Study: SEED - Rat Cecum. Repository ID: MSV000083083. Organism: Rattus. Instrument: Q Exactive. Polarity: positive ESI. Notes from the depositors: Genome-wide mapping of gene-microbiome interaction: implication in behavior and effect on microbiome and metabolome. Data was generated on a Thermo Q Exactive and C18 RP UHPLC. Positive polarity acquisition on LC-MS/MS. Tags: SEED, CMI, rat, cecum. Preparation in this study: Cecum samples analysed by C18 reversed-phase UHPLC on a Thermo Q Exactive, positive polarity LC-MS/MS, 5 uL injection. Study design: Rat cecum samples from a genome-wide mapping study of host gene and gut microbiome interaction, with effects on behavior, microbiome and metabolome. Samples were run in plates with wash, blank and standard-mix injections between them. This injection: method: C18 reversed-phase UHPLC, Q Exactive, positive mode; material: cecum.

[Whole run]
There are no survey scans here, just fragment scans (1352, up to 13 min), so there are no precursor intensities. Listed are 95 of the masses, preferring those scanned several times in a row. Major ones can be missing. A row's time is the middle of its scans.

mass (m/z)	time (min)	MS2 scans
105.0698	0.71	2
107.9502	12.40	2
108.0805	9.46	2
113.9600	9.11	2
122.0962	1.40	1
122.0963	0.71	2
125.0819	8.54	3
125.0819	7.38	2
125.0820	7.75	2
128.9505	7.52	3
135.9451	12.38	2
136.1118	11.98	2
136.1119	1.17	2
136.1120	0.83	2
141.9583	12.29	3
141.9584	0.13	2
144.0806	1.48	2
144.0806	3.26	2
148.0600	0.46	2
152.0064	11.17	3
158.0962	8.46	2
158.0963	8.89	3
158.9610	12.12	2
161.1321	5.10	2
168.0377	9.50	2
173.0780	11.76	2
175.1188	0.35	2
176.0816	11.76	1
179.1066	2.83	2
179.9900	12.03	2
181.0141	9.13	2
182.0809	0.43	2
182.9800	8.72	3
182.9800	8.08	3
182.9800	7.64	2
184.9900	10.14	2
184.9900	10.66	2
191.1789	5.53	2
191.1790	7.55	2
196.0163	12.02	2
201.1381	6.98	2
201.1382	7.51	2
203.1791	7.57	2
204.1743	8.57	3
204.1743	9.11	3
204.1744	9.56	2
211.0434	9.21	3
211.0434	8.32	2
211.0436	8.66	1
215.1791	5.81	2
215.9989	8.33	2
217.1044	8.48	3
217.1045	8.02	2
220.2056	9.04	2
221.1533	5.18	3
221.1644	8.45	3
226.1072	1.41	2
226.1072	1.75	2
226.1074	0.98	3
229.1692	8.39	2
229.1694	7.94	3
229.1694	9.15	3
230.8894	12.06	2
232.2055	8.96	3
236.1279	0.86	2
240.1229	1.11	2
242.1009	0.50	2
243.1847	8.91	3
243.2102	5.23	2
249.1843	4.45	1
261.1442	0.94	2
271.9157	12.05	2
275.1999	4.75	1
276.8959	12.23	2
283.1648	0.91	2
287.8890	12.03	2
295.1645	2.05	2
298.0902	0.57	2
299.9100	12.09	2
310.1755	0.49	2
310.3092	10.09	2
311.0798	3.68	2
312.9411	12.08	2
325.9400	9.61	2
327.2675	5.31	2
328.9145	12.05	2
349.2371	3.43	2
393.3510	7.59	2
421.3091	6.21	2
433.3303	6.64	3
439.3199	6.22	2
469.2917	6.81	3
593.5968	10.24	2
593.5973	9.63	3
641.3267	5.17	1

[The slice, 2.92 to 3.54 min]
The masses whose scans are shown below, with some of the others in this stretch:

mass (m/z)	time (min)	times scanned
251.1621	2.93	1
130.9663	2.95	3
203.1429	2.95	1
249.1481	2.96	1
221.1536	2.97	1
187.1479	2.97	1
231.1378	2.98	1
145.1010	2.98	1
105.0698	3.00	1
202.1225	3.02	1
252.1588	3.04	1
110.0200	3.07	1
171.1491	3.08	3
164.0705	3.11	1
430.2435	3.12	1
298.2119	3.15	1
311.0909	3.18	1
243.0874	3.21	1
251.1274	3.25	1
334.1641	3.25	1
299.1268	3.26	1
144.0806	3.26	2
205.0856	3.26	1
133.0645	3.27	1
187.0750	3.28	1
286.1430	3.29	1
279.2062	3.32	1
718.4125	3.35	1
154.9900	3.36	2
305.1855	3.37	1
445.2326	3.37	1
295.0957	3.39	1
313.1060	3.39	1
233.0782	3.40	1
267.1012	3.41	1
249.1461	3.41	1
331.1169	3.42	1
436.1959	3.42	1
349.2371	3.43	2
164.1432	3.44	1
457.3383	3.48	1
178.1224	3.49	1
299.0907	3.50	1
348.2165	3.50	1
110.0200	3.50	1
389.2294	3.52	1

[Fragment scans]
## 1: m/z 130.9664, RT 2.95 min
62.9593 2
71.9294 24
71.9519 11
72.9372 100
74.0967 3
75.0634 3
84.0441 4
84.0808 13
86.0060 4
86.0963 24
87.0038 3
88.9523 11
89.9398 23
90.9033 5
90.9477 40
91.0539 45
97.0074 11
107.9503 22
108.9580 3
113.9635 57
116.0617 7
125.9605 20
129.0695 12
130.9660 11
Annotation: Likely inorganic or metal-containing ion. Estimated probability 0.80.

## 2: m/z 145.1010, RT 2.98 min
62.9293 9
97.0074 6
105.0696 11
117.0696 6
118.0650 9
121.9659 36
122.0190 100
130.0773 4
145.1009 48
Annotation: Composition C11H13+; not identified further. May be an in-source fragment. Some main peaks are unassigned, so the spectrum may be mixed.

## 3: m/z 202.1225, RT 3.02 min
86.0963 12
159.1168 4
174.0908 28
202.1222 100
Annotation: Likely formula C13H15NO ([M+H]+, ion C13H16NO+). Estimated probability 0.89.
Peaks: 202.1222: C13H16NO+ precursor; 174.0908: C11H12NO+ (loss of C2H4); 159.1168: C12H15+ (loss of HNCO); 86.0963: C5H12N+ (loss of C8H4O)

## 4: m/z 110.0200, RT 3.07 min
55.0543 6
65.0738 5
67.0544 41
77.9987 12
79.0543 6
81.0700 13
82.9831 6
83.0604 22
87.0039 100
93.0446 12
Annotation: Likely inorganic or metal-containing ion. A better scan would help confirm this. Estimated probability 0.90.

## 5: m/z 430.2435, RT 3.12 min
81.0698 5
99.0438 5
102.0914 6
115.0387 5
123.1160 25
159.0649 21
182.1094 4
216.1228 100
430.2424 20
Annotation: [M+H]+ of C21H35NO8, probably COC(=O)CCC(=O)OCCN1C(C)(C)CC(OC(=O)CCC(=O)OC)CC1(C)C. Estimated probability 0.77. Class: Carboxylic acids and derivatives.
Ranked candidates for C21H35NO8 [M+H]+: COC(=O)CCC(=O)OCCN1C(C)(C)CC(OC(=O)CCC(=O)OC)CC1(C)C (0.77); none of these (0.23)
Peaks: 430.2424: C21H36NO8+ precursor; 216.1228: C10H18NO4+; 159.0649: C7H11O4+; 123.1160: C9H15+; 115.0387: C5H7O3+; 102.0914: C5H12NO+; 99.0438: C5H7O2+; 81.0698: C6H9+

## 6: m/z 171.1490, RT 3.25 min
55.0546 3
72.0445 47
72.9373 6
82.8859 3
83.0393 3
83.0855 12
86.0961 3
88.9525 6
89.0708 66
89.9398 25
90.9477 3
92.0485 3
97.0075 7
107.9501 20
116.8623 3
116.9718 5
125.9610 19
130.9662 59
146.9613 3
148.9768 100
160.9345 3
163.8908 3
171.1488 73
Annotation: Tentative composition C9H19N2O+. Some main peaks are unassigned, so the spectrum may be mixed.

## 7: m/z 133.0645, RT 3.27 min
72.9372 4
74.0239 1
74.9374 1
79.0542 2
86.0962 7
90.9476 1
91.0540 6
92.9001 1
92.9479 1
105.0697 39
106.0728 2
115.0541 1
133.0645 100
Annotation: Mass differences fit CO to 105.0697, C2H2O to 91.0540. Small ions: 105.0697 C8H9+, 91.0540 C7H7+, 86.0962 C5H12N+. Possible markers: 86.0962 (leucine or isoleucine immonium).

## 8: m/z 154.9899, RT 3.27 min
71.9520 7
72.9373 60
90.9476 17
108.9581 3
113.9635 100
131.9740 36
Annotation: Likely inorganic or metal-containing ion. Estimated probability 0.80.

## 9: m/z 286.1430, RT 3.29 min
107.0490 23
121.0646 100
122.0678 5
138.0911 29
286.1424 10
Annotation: [M+H]+ of C17H19NO3, probably 3-(4-hydroxyphenyl)-N-[2-(4-hydroxyphenyl)ethyl]propanamide, O=C(CCc1ccc(O)cc1)NCCc1ccc(O)cc1. Estimated probability 0.72. Class: Phenols.
Ranked candidates for C17H19NO3 [M+H]+: 3-(4-hydroxyphenyl)-N-[2-(4-hydroxyphenyl)ethyl]propanamide, O=C(CCc1ccc(O)cc1)NCCc1ccc(O)cc1 (0.72); none of these (0.28)
Peaks: 286.1424: C17H20NO3+ precursor; 138.0911: C8H12NO+ (loss of C9H8O2); 121.0646: C8H9O+ (loss of C9H11NO2); 107.0490: C7H7O+ hydroxybenzyl

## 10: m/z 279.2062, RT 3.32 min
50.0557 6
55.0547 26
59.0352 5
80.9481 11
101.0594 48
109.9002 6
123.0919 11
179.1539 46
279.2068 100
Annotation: Tentative composition C16H27N2O2+. Estimated probability 0.87.
Peaks: 279.2068: C16H27N2O2+ precursor; 179.1539: C11H19N2+ (loss of C5H8O2); 123.0919: C7H11N2+ (loss of C9H16O2); 101.0594: C5H9O2+ (loss of C11H18N2); 55.0547: C4H7+

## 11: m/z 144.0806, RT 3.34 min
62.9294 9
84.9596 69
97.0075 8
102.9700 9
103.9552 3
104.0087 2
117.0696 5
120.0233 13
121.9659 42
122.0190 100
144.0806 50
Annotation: Composition C10H10N+; not identified further. May be an in-source fragment. Some main peaks are unassigned, so the spectrum may be mixed.

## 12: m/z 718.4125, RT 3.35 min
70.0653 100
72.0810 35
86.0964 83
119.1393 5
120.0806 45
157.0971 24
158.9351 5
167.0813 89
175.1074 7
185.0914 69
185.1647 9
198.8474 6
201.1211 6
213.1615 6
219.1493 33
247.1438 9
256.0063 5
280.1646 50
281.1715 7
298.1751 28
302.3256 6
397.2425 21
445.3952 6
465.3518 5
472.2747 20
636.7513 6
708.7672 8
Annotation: Likely formula C35H55N7O9 ([M+H]+, ion C35H56N7O9+). Estimated probability 0.72.
Peaks: 472.2747: C21H38N5O7+; 465.3518: C23H49N2O7+; 298.1751: C14H24N3O4+; 281.1715: C12H21N6O2+; 280.1646: C14H22N3O3+; 247.1438: C14H19N2O2+; 219.1493: C13H19N2O+; 185.1647: C10H21N2O+; 185.0914: C8H13N2O3+; 175.1074: C7H15N2O3+; 167.0813: C8H11N2O2+; 157.0971: C7H13N2O2+; 120.0806: C8H10N+; 86.0964: C5H12N+; 72.0810: C4H10N+; 70.0653: C4H8N+

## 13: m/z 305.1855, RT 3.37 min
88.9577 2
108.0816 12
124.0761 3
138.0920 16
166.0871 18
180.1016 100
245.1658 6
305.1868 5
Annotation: Likely formula C17H24N2O3 ([M+H]+, ion C17H25N2O3+). A better scan would help confirm this. Estimated probability 0.72.
Peaks: 305.1868: C17H25N2O3+ precursor; 180.1016: C10H14NO2+ (loss of C7H11NO); 138.0920: C8H12NO+ (loss of C9H13NO2); 108.0816: C7H10N+ (loss of C10H15NO3)

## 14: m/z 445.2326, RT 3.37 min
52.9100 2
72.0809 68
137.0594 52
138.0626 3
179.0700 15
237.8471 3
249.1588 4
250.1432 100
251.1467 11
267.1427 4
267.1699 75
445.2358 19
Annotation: [M+H]+ of C24H32N2O6; best candidate, uncertain: JBIR-94, COc1cc(CCC(=O)NCCCCNC(=O)CCc2ccc(O)c(OC)c2)ccc1O. Estimated probability 0.70. Class: Phenols.
Ranked candidates for C24H32N2O6 [M+H]+: JBIR-94, COc1cc(CCC(=O)NCCCCNC(=O)CCc2ccc(O)c(OC)c2)ccc1O (0.70); none of these (0.30)
Peaks: 445.2358: C24H33N2O6+ precursor; 267.1699: C14H23N2O3+ (loss of C10H10O3); 250.1432: C14H20NO3+ (loss of C10H13NO3); 179.0700: C10H11O3+; 137.0594: C8H9O2+; 72.0809: C4H10N+

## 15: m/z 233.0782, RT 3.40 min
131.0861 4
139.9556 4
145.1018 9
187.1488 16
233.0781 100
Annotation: Composition C11H14NaO4+; not identified further. A better scan would help confirm this.

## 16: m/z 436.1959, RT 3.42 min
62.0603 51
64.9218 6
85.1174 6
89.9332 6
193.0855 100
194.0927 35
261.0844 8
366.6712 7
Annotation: Small ions: 62.0603 C2H8NO+. Ranked ion formulas (unconfirmed): C22H30NO8+, score 0.68.

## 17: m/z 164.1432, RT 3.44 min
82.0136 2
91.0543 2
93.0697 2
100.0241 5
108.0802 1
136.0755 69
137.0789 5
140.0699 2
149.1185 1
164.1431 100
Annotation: Composition C11H18N+; not identified further.

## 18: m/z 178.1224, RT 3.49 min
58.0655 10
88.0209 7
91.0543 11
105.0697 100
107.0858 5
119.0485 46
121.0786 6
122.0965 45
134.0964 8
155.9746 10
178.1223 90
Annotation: [M+H]+ of C11H15NO, probably N-Phenethylpropionamide, CCC(=O)NCCc1ccccc1. Estimated probability 0.75. Class: Benzene and substituted derivatives.
Ranked candidates for C11H15NO [M+H]+: N-Phenethylpropionamide, CCC(=O)NCCc1ccccc1 (0.75); none of these (0.25)
Peaks: 178.1223: C11H16NO+ precursor; 134.0964: C9H12N+ (loss of C2H4O); 122.0965: C8H12N+ (loss of C3H4O); 119.0485: C8H7O+ (loss of C3H9N); 107.0858: C8H11+ (loss of C3H5NO); 105.0697: C8H9+ (loss of C3H7NO); 91.0543: C7H7+ benzyl/tropylium; 58.0655: C3H8N+ (loss of C8H8O)

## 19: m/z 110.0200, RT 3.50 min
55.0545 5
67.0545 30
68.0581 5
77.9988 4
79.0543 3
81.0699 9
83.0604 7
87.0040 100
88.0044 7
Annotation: Likely inorganic or metal-containing ion. A better scan would help confirm this. Estimated probability 0.90.

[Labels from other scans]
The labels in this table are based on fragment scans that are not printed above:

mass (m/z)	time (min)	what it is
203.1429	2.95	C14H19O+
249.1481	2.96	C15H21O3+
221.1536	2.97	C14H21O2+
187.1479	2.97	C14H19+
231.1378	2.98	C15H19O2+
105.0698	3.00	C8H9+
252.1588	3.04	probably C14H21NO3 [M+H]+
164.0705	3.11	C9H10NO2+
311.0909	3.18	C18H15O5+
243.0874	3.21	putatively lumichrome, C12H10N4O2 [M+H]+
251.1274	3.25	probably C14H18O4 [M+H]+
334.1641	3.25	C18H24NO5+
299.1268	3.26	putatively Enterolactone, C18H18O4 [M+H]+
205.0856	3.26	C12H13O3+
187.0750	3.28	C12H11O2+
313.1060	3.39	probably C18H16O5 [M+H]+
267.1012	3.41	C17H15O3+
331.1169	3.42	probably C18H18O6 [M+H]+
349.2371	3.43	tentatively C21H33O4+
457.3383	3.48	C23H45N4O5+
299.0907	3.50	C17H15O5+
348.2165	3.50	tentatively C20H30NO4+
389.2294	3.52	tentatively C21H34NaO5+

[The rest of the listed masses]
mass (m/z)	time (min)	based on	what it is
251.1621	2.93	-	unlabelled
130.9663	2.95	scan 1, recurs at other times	probably an inorganic or metal-containing ion (perhaps background, or a peak's tail)
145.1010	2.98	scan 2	probably C11H13+ (the spectrum may be mixed)
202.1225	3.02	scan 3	probably C13H15NO [M+H]+
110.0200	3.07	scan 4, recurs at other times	probably an inorganic or metal-containing ion (perhaps background, or a peak's tail)
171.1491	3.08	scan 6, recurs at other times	tentatively C9H19N2O+ (the spectrum may be mixed) (perhaps background, or a peak's tail)
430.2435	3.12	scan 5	likely COC(=O)CCC(=O)OCCN1C(C)(C)CC(OC(=O)CCC(=O)OC)CC1(C)C, C21H35NO8 [M+H]+, usually a lab contaminant
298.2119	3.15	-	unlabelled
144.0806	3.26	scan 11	probably C10H10N+ (the spectrum may be mixed)
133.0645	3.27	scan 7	unlabelled
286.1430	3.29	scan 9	likely 3-(4-hydroxyphenyl)-N-[2-(4-hydroxyphenyl)ethyl]propanamide, C17H19NO3 [M+H]+
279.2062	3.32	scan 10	tentatively C16H27N2O2+
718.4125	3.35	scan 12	probably C35H55N7O9 [M+H]+
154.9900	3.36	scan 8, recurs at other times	probably an inorganic or metal-containing ion (perhaps background, or a peak's tail)
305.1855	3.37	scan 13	probably C17H24N2O3 [M+H]+
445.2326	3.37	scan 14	tentatively JBIR-94, C24H32N2O6 [M+H]+
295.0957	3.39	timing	probably [M+H-2H2O]+ of the molecule that gives 331.1169 (C18H18O6)
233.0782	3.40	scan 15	probably C11H14NaO4+
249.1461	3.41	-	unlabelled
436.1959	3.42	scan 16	unlabelled
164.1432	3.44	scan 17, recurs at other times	probably C11H18N+ (perhaps background, or a peak's tail)
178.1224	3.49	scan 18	likely N-Phenethylpropionamide, C11H15NO [M+H]+
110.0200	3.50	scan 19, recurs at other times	probably an inorganic or metal-containing ion (perhaps background, or a peak's tail)

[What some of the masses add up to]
- At 3.42 min, 2 masses probably come from one molecule, C18H18O6: 331.1169 [M+H]+ and 295.0957 [M+H-2H2O]+.